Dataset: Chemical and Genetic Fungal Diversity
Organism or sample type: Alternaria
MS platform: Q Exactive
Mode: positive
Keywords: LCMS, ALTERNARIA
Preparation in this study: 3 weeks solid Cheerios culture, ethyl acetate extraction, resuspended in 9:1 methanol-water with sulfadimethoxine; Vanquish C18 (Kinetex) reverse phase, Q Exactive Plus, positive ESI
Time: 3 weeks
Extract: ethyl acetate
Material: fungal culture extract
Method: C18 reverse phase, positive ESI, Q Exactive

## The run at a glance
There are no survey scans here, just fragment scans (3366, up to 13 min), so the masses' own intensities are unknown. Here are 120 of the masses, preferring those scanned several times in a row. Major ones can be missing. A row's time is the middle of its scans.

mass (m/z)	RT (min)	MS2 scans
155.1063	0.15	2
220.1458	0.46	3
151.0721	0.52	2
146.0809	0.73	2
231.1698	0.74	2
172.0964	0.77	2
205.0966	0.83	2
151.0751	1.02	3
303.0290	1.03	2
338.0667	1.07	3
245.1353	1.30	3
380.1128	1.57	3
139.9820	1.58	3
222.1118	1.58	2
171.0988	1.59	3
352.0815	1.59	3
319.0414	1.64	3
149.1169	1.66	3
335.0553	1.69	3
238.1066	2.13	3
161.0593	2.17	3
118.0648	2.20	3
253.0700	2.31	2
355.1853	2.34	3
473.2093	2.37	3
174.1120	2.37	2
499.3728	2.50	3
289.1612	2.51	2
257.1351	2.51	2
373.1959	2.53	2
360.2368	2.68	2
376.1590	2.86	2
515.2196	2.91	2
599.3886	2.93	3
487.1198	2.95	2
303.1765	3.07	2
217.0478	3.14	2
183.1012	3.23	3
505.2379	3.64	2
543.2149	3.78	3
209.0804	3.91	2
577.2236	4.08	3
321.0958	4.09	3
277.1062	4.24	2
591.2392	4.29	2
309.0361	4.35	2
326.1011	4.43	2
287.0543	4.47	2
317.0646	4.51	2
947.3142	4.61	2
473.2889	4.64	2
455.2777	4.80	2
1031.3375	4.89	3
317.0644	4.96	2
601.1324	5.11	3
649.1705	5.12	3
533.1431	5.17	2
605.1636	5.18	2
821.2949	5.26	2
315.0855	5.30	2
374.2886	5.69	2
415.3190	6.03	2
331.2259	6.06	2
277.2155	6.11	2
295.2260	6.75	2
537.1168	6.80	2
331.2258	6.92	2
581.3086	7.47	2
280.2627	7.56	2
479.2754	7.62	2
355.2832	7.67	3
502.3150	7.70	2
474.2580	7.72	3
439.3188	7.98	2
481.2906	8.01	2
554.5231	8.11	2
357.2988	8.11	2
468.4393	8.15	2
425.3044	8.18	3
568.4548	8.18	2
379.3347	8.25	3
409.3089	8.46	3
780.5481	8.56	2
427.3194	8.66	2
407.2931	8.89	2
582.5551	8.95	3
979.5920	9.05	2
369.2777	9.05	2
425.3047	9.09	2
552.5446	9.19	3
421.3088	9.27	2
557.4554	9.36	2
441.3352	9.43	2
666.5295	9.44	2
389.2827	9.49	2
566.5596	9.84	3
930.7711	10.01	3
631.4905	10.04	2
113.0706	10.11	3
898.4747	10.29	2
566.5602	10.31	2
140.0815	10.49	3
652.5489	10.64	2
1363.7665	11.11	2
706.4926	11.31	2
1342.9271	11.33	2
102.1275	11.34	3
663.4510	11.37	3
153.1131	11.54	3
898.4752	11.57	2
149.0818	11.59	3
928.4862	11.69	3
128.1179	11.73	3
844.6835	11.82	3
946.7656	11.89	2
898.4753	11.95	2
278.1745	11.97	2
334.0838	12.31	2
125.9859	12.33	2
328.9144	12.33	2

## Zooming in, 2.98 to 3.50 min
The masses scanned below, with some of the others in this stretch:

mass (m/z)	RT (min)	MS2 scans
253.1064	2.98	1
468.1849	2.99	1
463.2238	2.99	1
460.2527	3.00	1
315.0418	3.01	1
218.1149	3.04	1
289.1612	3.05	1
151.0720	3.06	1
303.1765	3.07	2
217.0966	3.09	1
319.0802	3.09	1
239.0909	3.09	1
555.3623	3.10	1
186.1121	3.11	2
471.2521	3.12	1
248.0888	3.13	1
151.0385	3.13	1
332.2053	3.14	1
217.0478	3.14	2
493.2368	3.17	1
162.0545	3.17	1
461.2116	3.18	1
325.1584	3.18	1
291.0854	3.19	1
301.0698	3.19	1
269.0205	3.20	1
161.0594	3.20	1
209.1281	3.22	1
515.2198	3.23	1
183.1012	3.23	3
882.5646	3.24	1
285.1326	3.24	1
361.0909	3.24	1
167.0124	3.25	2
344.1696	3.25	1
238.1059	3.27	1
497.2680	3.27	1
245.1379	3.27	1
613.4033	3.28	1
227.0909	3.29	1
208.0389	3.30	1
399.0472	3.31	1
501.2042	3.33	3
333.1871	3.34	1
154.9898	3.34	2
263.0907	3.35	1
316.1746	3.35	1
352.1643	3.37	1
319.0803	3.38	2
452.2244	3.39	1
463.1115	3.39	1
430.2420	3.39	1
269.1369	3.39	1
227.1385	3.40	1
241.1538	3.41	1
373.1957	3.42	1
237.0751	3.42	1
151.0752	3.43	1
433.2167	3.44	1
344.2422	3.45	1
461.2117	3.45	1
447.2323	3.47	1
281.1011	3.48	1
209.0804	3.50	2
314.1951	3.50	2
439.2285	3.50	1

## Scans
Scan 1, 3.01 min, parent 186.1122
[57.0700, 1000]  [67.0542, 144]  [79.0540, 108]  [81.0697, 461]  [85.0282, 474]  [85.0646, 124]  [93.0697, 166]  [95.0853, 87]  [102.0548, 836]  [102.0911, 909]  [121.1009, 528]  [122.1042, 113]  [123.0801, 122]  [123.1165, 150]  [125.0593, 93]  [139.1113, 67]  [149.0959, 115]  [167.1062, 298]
Ion C9H16NO3+, likely [M+H]+ of C9H15NO3; structure open. Confidence 0.83.
Ranked candidates for C9H15NO3 [M+H]+:
CC(=O)CC(=O)NC(=O)CC(C)C (in silico) (7%)
2-methyl-N-(3-oxobutanoyl)butanamide, CCC(C)C(=O)NC(=O)CC(C)=O (6%)
N-(3-oxobutanoyl)pentanamide, CCCCC(=O)NC(=O)CC(C)=O (4%)
other (83%)
Peak assignments:
57.0700 C4H9+
67.0542 C5H7+
79.0540 C6H7+
81.0697 C6H9+
85.0282 C4H5O2+
85.0646 C5H9O+
93.0697 C7H9+ (loss of C2H7NO3)
95.0853 C7H11+ (loss of C2H5NO3)
102.0548 C4H8NO2+ (loss of C5H8O)
102.0911 C5H12NO+ (loss of C4H4O2)
123.0801 C8H11O+ (loss of CH5NO2)
125.0593 C7H9O2+ (loss of C2H7NO)

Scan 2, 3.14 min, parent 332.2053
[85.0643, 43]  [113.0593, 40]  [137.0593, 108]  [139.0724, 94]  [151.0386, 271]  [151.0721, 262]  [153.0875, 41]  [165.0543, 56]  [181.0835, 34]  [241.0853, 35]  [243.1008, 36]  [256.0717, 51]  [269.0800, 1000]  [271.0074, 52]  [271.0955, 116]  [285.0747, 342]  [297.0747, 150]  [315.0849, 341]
Best ion formula, uncertain: C16H30NO6+. A better scan would help confirm this. Much of the strong signal is not assigned to this ion.

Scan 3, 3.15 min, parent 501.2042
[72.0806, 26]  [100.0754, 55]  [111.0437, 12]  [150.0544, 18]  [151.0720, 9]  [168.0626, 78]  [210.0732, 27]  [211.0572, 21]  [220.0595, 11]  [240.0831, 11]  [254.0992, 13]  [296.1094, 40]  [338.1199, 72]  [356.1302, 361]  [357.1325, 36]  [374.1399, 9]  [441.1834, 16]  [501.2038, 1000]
Ion C20H34N2NaO11+, likely [M+Na]+ of C20H34N2O11; structure open. Confidence 0.75. Likely class: Carboxylic acids and derivatives.
Peak assignments:
72.0806 C4H10N+
100.0754 C5H10NO+
150.0544 C8H8NO2+
168.0626 C6H11NNaO3+
210.0732 C8H13NNaO4+
211.0572 C8H12NaO5+
296.1094 C12H19NNaO6+
338.1199 C14H21NNaO7+
356.1302 C14H23NNaO8+
441.1834 C18H30N2NaO9+ (loss of C2H4O2)
501.2038 C20H34N2NaO11+ precursor

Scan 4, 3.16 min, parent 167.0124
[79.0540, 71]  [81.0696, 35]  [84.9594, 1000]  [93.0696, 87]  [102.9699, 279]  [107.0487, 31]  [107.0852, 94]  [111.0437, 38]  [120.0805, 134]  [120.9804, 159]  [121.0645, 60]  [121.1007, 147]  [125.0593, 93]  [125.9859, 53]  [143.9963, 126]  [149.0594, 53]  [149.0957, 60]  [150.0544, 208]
Likely inorganic or metal-containing ion. A better scan would help confirm this. Confidence 0.78.

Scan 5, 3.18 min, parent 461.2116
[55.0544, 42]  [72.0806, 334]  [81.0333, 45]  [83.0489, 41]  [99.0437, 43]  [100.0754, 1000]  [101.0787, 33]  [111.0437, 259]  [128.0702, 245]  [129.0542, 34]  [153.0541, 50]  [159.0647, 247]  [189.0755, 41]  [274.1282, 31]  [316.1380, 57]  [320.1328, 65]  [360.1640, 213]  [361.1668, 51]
Ion C20H33N2O10+, likely [M+H]+ of C20H32N2O10; structure open. Confidence 0.90. Likely class: Carboxylic acids and derivatives.
Peak assignments:
55.0544 C4H7+
72.0806 C4H10N+
81.0333 C5H5O+
83.0489 C5H7O+
99.0437 C5H7O2+
100.0754 C5H10NO+
111.0437 C6H7O2+
128.0702 C6H10NO2+
153.0541 C8H9O3+
159.0647 C7H11O4+
189.0755 C8H13O5+
316.1380 C14H22NO7+
320.1328 C13H22NO8+
360.1640 C16H26NO8+

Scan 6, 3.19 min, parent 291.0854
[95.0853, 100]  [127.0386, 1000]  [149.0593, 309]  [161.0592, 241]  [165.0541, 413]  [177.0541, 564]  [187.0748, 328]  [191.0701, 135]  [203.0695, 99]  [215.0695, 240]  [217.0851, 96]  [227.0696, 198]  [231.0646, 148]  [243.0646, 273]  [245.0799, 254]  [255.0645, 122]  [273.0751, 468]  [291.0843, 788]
Ion C15H15O6+, likely [M+H]+ of C15H14O6; structure open. Confidence 0.83.
Peak assignments:
95.0853 C7H11+
127.0386 C6H7O3+
149.0593 C9H9O2+
161.0592 C10H9O2+
165.0541 C9H9O3+
177.0541 C10H9O3+
187.0748 C12H11O2+
191.0701 C11H11O3+
203.0695 C12H11O3+ (loss of C3H4O3)
215.0695 C13H11O3+ (loss of C2H4O3)
217.0851 C13H13O3+ (loss of C2H2O3)
227.0696 C14H11O3+ (loss of CH2O2 + H2O)
231.0646 C13H11O4+ (loss of C2H4O2)
243.0646 C14H11O4+ (loss of CH4O2)
245.0799 C14H13O4+ (loss of CH2O2)
255.0645 C15H11O4+ (loss of 2 H2O)
273.0751 C15H13O5+ (loss of H2O)
291.0843 C15H15O6+ precursor

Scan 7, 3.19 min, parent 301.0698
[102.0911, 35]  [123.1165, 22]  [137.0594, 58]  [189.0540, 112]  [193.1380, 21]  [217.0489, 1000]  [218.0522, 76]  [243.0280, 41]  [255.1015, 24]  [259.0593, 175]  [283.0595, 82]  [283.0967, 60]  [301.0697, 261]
Composition C16H13O6+; not identified further. Confidence 1.00.
Peak assignments:
137.0594 C8H9O2+
189.0540 C11H9O3+
217.0489 C12H9O4+ (loss of C4H4O2)
243.0280 C13H7O5+ (loss of C3H6O)
259.0593 C14H11O5+ (loss of C2H2O)
283.0595 C16H11O5+ (loss of H2O)
301.0697 C16H13O6+ precursor

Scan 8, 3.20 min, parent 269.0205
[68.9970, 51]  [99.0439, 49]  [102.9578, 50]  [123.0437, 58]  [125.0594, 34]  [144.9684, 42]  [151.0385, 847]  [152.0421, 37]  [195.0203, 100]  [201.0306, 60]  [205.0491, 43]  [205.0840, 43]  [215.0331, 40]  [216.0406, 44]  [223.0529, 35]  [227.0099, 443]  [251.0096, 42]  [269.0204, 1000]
Ion C12H10ClO5+, likely [M+H]+ of C12H9ClO5; structure open. Confidence 0.94.
Peak assignments:
68.9970 C3HO2+
99.0439 C5H7O2+
102.9578 C3ClO2+
123.0437 C7H7O2+
144.9684 C5H2ClO3+
151.0385 C8H7O3+
195.0203 C10H8ClO2+ (loss of C2H2O3)
205.0491 C11H9O4+ (loss of CHClO)
215.0331 C12H7O4+
227.0099 C10H8ClO4+ (loss of C2H2O)
251.0096 C12H8ClO4+ (loss of H2O)
269.0204 C12H10ClO5+ precursor

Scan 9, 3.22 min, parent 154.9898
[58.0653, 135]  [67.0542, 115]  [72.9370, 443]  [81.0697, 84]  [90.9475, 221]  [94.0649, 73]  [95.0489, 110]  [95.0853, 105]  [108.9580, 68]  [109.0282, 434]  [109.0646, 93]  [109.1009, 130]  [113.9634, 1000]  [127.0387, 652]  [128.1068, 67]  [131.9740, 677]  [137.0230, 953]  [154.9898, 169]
Probably not a sample metabolite as such: iron adduct ion, FeC4H7N2O+. Confidence 0.93.

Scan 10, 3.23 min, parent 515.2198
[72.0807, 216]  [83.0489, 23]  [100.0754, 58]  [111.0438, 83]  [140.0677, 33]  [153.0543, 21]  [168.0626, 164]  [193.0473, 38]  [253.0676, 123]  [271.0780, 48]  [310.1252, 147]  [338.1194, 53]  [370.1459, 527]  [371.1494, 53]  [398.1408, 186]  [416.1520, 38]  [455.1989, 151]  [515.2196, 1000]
Best ion formula, uncertain: C21H36N2NaO11+. Confidence 0.79.
Peak assignments:
72.0807 C4H10N+
83.0489 C5H7O+
100.0754 C5H10NO+
111.0438 C6H7O2+
140.0677 C5H11NNaO2+
168.0626 C6H11NNaO3+
193.0473 C8H10NaO4+
253.0676 C10H14NaO6+
271.0780 C10H16NaO7+
310.1252 C13H21NNaO6+
338.1194 C14H21NNaO7+
370.1459 C15H25NNaO8+
398.1408 C16H25NNaO9+
416.1520 C16H27NNaO10+ (loss of C5H9NO)
455.1989 C19H32N2NaO9+ (loss of C2H4O2)
515.2196 C21H36N2NaO11+ precursor

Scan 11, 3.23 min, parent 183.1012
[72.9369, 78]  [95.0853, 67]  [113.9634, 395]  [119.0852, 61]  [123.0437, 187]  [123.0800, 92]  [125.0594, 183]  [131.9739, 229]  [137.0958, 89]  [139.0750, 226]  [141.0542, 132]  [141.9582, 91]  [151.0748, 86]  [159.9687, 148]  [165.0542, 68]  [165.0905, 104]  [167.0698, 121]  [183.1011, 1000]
Ion C10H15O3+, likely [M+H]+ of C10H14O3; structure open. Confidence 0.80.
Ranked candidates for C10H14O3 [M+H]+:
Ramulosin, CC1CC2CCCC(O)=C2C(=O)O1 (10%)
other (90%)
Peak assignments:
95.0853 C7H11+ (loss of C3H4O3)
119.0852 C9H11+ (loss of CH2O2 + H2O)
123.0437 C7H7O2+ (loss of C3H8O)
123.0800 C8H11O+ (loss of C2H4O2)
125.0594 C7H9O2+ (loss of C3H6O)
137.0958 C9H13O+ (loss of CH2O2)
139.0750 C8H11O2+ (loss of C2H4O)
141.0542 C7H9O3+ (loss of C3H6)
151.0748 C9H11O2+ (loss of CH4O)
165.0905 C10H13O2+ (loss of H2O)
167.0698 C9H11O3+ (loss of CH4)
183.1011 C10H15O3+ precursor

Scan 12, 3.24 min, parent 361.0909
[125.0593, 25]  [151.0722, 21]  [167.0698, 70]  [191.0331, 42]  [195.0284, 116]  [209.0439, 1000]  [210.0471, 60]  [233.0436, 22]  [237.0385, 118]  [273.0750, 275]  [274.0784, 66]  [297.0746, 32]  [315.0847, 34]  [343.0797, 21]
Composition C18H17O8+; not identified further. Confidence 1.00.
Peak assignments:
167.0698 C9H11O3+
191.0331 C10H7O4+
195.0284 C9H7O5+
209.0439 C10H9O5+
237.0385 C11H9O6+
273.0750 C15H13O5+ (loss of C3H4O3)

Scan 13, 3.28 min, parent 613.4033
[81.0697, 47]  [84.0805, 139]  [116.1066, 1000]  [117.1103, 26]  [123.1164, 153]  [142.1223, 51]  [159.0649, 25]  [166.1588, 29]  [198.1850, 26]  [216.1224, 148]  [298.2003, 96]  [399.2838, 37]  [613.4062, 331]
Ion C32H57N2O9+, likely [M+H]+ of C32H56N2O9; structure open. Confidence 0.78.
Peak assignments:
81.0697 C6H9+
84.0805 C5H10N+
116.1066 C6H14NO+
123.1164 C9H15+
142.1223 C8H16NO+
216.1224 C10H18NO4+
298.2003 C16H28NO4+
613.4062 C32H57N2O9+ precursor

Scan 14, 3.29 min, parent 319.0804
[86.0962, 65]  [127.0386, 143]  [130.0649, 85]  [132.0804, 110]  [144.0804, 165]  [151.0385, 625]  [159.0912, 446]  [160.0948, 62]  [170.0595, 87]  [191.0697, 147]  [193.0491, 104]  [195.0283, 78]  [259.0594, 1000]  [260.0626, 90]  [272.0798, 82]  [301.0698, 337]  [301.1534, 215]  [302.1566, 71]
Likely SEK-4b, Cc1cc(O)cc2c1C(=O)CC(O)(Cc1cc(O)cc(=O)o1)O2 (C16H14O7, [M+H]+). Confidence 0.84.
Ranked candidates for C16H14O7 [M+H]+:
SEK-4b, Cc1cc(O)cc2c1C(=O)CC(O)(Cc1cc(O)cc(=O)o1)O2 (84%)
CC1(O)CC(=O)c2c(Cc3cc(O)cc(=O)o3)cc(O)cc2O1 (3%)
other (13%)
Peak assignments:
127.0386 C6H7O3+
151.0385 C8H7O3+
191.0697 C11H11O3+
193.0491 C10H9O4+
195.0283 C9H7O5+
259.0594 C14H11O5+ (loss of C2H4O2)
301.0698 C16H13O6+ (loss of H2O)

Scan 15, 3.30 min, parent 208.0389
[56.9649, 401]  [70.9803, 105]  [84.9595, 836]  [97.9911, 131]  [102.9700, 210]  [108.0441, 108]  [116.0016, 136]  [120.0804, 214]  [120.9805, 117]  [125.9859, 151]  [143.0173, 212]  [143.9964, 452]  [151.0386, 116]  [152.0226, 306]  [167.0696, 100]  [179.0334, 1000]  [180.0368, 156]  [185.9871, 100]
Unassigned.

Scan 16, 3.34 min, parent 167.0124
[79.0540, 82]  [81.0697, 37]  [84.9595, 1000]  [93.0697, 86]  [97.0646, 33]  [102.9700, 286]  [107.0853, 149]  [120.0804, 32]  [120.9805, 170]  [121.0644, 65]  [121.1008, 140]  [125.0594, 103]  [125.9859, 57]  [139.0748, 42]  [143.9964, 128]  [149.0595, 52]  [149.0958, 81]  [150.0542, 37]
Likely inorganic or metal-containing ion. A better scan would help confirm this. Confidence 0.78.

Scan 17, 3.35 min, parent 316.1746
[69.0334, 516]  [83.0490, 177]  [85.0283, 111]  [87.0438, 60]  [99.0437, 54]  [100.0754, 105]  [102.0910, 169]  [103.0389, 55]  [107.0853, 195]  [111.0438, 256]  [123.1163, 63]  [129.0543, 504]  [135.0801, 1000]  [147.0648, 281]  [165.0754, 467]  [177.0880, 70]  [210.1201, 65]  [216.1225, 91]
Composition C15H26NO6+; not identified further. Confidence 0.99.
Peak assignments:
69.0334 C4H5O+
83.0490 C5H7O+
85.0283 C4H5O2+
87.0438 C4H7O2+
99.0437 C5H7O2+
103.0389 C4H7O3+
107.0853 C8H11+
111.0438 C6H7O2+
123.1163 C9H15+
129.0543 C6H9O3+
135.0801 C9H11O+
147.0648 C6H11O4+
165.0754 C6H13O5+
216.1225 C10H18NO4+

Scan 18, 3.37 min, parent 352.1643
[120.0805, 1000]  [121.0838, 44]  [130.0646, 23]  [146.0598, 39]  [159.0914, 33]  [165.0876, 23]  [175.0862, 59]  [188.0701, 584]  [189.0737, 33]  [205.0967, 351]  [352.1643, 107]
H-phe-trp-oh, C20H21N3O3, [M+H]+, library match (level 2). SMILES c12ccccc1[nH]cc2CC(NC(=O)C(N)Cc1ccccc1)C(=O)O Stereochemistry is not determined. Compound class: Organic acids and derivatives / Carboxylic acids and derivatives.
Peak assignments:
120.0805 C8H10N+ phenylalanine immonium
130.0646 C9H8N+ indolylmethyl (quinolinium)
146.0598 C9H8NO+
159.0914 C10H11N2+ tryptophan immonium
175.0862 C10H11N2O+
188.0701 C11H10NO2+
205.0967 C11H13N2O2+
352.1643 C20H22N3O3+ precursor

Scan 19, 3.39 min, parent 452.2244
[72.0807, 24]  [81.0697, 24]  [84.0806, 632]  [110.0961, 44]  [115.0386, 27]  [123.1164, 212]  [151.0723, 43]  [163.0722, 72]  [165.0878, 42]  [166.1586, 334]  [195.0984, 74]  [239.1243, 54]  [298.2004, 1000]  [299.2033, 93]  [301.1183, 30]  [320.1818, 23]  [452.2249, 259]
Tentatively COC(=O)CCC(=O)OCCN1C(C)(C)CC(OC(=O)CCC(=O)OC)CC1(C)C (C21H35NO8, [M+Na]+). Confidence 0.52.
Ranked candidates for C21H35NO8 [M+Na]+:
COC(=O)CCC(=O)OCCN1C(C)(C)CC(OC(=O)CCC(=O)OC)CC1(C)C (52%)
other (48%)
Peak assignments:
84.0806 C5H10N+
110.0961 C7H12N+
123.1164 C9H15+
151.0723 C7H12NaO2+
163.0722 C8H12NaO2+
165.0878 C8H14NaO2+
166.1586 C11H20N+
195.0984 C9H16NaO3+
239.1243 C11H20NaO4+
298.2004 C16H28NO4+
452.2249 C21H35NNaO8+ precursor

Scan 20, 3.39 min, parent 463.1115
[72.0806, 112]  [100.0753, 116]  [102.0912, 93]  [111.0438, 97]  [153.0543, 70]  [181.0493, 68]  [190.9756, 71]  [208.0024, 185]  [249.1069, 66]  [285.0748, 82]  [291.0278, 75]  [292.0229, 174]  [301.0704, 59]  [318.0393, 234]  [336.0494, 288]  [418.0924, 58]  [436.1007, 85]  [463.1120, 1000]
Tentative formulas, best first: C24H19N2O8+, score 0.13. Losses from the precursor: HCN to 436.1007. Low-mass fragments fit 153.0543 C8H9O3+, 111.0438 C6H7O2+, 102.0912 C5H12NO+, 100.0753 C5H10NO+, 72.0806 C4H10N+.

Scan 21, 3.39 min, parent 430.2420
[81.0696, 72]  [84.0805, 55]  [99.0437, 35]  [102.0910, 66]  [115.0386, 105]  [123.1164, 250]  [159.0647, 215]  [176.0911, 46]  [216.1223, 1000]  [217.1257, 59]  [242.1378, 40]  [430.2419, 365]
Appears at about the same time as scan 19, and together they fit one molecule, C21H35NO8, as [M+Na]+ there and [M+H]+ here. So this ion is probably C21H36NO8+.
Peak assignments:
81.0696 C6H9+
84.0805 C5H10N+
102.0910 C5H12NO+
115.0386 C5H7O3+
123.1164 C9H15+
159.0647 C7H11O4+
176.0911 C7H14NO4+
216.1223 C10H18NO4+
242.1378 C12H20NO4+
430.2419 C21H36NO8+ precursor

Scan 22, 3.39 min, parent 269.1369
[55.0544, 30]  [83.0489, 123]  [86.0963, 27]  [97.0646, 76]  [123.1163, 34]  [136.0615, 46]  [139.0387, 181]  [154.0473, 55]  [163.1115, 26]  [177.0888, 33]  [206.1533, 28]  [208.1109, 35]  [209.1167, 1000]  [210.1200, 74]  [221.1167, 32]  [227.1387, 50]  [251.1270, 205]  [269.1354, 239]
Ion C14H21O5+, likely [M+H]+ of C14H20O5; structure open. Confidence 0.98.
Peak assignments:
83.0489 C5H7O+
97.0646 C6H9O+
139.0387 C7H7O3+
209.1167 C12H17O3+ (loss of C2H4O2)
251.1270 C14H19O4+ (loss of H2O)
269.1354 C14H21O5+ precursor

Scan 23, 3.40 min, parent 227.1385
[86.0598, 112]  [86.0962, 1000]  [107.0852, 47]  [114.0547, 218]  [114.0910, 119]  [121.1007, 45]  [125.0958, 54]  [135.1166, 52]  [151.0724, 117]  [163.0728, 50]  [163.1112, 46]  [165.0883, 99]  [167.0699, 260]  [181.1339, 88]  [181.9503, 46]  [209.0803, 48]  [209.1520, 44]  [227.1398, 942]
Best ion formula, uncertain: C11H19N2O3+. This ion alone may not settle the call. Confidence 0.50.
Peak assignments:
86.0598 C4H8NO+
86.0962 C5H12N+
107.0852 C8H11+
114.0547 C5H8NO2+
114.0910 C6H12NO+
121.1007 C9H13+
125.0958 C8H13O+
135.1166 C10H15+ (loss of CH4N2O3)
167.0699 C9H11O3+ (loss of C2H8N2)
181.1339 C10H17N2O+ (loss of CH2O2)
227.1398 C11H19N2O3+ precursor

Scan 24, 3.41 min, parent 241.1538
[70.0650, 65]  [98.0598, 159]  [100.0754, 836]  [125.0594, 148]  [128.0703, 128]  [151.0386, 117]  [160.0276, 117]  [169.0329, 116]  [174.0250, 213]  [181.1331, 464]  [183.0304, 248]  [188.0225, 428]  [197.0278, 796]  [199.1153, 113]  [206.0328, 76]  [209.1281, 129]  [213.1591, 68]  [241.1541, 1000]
Ion C12H21N2O3+, likely [M+H]+ of C12H20N2O3; structure open.

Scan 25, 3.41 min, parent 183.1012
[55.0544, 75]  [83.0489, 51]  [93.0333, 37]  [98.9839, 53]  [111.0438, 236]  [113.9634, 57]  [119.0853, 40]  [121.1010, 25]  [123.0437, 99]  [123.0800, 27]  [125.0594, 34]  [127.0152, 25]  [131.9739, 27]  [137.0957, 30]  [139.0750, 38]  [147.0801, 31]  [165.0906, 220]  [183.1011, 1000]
Composition C10H15O3+; not identified further. Confidence 1.00.
Peak assignments:
55.0544 C4H7+
83.0489 C5H7O+
93.0333 C6H5O+ (loss of C4H10O2)
111.0438 C6H7O2+ (loss of C4H8O)
119.0853 C9H11+ (loss of CH2O2 + H2O)
121.1010 C9H13+ (loss of CH2O3)
123.0437 C7H7O2+ (loss of C3H8O)
123.0800 C8H11O+ (loss of C2H4O2)
125.0594 C7H9O2+ (loss of C3H6O)
137.0957 C9H13O+ (loss of CH2O2)
139.0750 C8H11O2+ (loss of C2H4O)
147.0801 C10H11O+ (loss of 2 H2O)
165.0906 C10H13O2+ (loss of H2O)
183.1011 C10H15O3+ precursor

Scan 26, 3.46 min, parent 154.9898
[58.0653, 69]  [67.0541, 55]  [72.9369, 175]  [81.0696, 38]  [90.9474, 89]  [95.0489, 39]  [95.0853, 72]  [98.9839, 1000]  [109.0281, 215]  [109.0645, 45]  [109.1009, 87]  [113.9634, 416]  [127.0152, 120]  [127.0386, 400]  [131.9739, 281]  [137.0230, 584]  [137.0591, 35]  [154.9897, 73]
Probably not a sample metabolite as such: iron adduct ion, FeC4H7N2O+. Confidence 0.93.

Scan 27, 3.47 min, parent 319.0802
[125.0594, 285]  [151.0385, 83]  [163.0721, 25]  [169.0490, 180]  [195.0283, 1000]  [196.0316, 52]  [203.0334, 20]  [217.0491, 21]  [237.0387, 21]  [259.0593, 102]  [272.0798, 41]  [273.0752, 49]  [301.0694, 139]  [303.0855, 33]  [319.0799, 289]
Ion C16H15O7+, likely [M+H]+ of C16H14O7; structure open. Confidence 0.95. Likely class: Benzene and substituted derivatives.
Peak assignments:
125.0594 C7H9O2+
151.0385 C8H7O3+
169.0490 C8H9O4+
195.0283 C9H7O5+
259.0593 C14H11O5+ (loss of C2H4O2)
273.0752 C15H13O5+ (loss of CH2O2)
301.0694 C16H13O6+ (loss of H2O)
319.0799 C16H15O7+ precursor

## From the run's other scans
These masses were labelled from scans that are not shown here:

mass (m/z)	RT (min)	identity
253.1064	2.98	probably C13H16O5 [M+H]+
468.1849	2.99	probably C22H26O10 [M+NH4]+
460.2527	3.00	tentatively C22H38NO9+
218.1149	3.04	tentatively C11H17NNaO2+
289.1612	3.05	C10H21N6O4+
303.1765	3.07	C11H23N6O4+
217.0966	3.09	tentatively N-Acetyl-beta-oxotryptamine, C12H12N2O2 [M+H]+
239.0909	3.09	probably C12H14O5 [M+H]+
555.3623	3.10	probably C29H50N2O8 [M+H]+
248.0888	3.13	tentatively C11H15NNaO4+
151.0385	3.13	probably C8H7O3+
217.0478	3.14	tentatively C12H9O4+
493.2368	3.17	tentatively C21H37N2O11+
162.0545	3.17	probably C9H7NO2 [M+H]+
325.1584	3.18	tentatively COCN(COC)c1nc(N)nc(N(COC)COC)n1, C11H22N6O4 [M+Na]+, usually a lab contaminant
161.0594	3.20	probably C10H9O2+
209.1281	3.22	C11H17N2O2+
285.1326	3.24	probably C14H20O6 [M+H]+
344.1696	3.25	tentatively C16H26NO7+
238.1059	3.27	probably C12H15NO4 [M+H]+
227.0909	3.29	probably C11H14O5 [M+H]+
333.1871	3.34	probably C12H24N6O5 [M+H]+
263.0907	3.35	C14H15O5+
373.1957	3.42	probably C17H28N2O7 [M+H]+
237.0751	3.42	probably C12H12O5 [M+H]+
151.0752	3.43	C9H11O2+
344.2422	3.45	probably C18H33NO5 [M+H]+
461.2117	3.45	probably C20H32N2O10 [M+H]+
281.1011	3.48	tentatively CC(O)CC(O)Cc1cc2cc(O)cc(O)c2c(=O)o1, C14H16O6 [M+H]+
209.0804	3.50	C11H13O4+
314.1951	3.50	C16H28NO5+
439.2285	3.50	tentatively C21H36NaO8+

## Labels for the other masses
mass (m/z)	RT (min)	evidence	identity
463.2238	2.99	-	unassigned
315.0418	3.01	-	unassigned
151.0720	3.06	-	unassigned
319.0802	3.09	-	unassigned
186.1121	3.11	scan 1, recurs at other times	probably C9H15NO3 [M+H]+ (perhaps background, or a peak's tail)
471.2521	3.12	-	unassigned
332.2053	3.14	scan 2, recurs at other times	tentatively C16H30NO6+ (the spectrum may be mixed) (perhaps background, or a peak's tail)
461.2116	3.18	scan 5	probably C20H32N2O10 [M+H]+
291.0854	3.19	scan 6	probably C15H14O6 [M+H]+
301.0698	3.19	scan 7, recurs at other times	C16H13O6+ (perhaps background, or a peak's tail)
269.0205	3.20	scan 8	probably C12H9ClO5 [M+H]+
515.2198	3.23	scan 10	tentatively C21H36N2NaO11+
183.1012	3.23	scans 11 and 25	probably C10H14O3 [M+H]+
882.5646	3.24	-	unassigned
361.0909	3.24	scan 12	C18H17O8+
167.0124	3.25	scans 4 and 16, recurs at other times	probably an inorganic or metal-containing ion (perhaps background, or a peak's tail)
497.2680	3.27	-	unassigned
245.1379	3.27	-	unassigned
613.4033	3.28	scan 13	probably C32H56N2O9 [M+H]+
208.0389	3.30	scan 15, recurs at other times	unassigned (perhaps background, or a peak's tail)
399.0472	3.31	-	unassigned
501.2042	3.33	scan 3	probably C20H34N2O11 [M+Na]+
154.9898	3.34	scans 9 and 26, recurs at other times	probably an iron adduct ion (perhaps background, or a peak's tail)
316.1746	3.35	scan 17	C15H26NO6+
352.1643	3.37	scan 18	putatively H-phe-trp-oh, C20H21N3O3 [M+H]+
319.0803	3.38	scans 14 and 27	likely SEK-4b, C16H14O7 [M+H]+
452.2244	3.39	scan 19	tentatively COC(=O)CCC(=O)OCCN1C(C)(C)CC(OC(=O)CCC(=O)OC)CC1(C)C, C21H35NO8 [M+Na]+, usually a lab contaminant
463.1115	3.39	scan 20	unassigned
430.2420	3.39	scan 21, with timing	probably [M+H]+ of the molecule that gives 452.2244 (C21H35NO8), usually a lab contaminant
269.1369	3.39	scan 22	probably C14H20O5 [M+H]+
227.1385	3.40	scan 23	tentatively C11H19N2O3+
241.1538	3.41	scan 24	probably C12H20N2O3 [M+H]+
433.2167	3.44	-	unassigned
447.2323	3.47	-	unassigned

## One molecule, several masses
- At 3.39 min, 2 masses probably come from one molecule, tentatively COC(=O)CCC(=O)OCCN1C(C)(C)CC(OC(=O)CCC(=O)OC)CC1(C)C (C21H35NO8), usually a lab contaminant: 452.2244 [M+Na]+ and 430.2420 [M+H]+.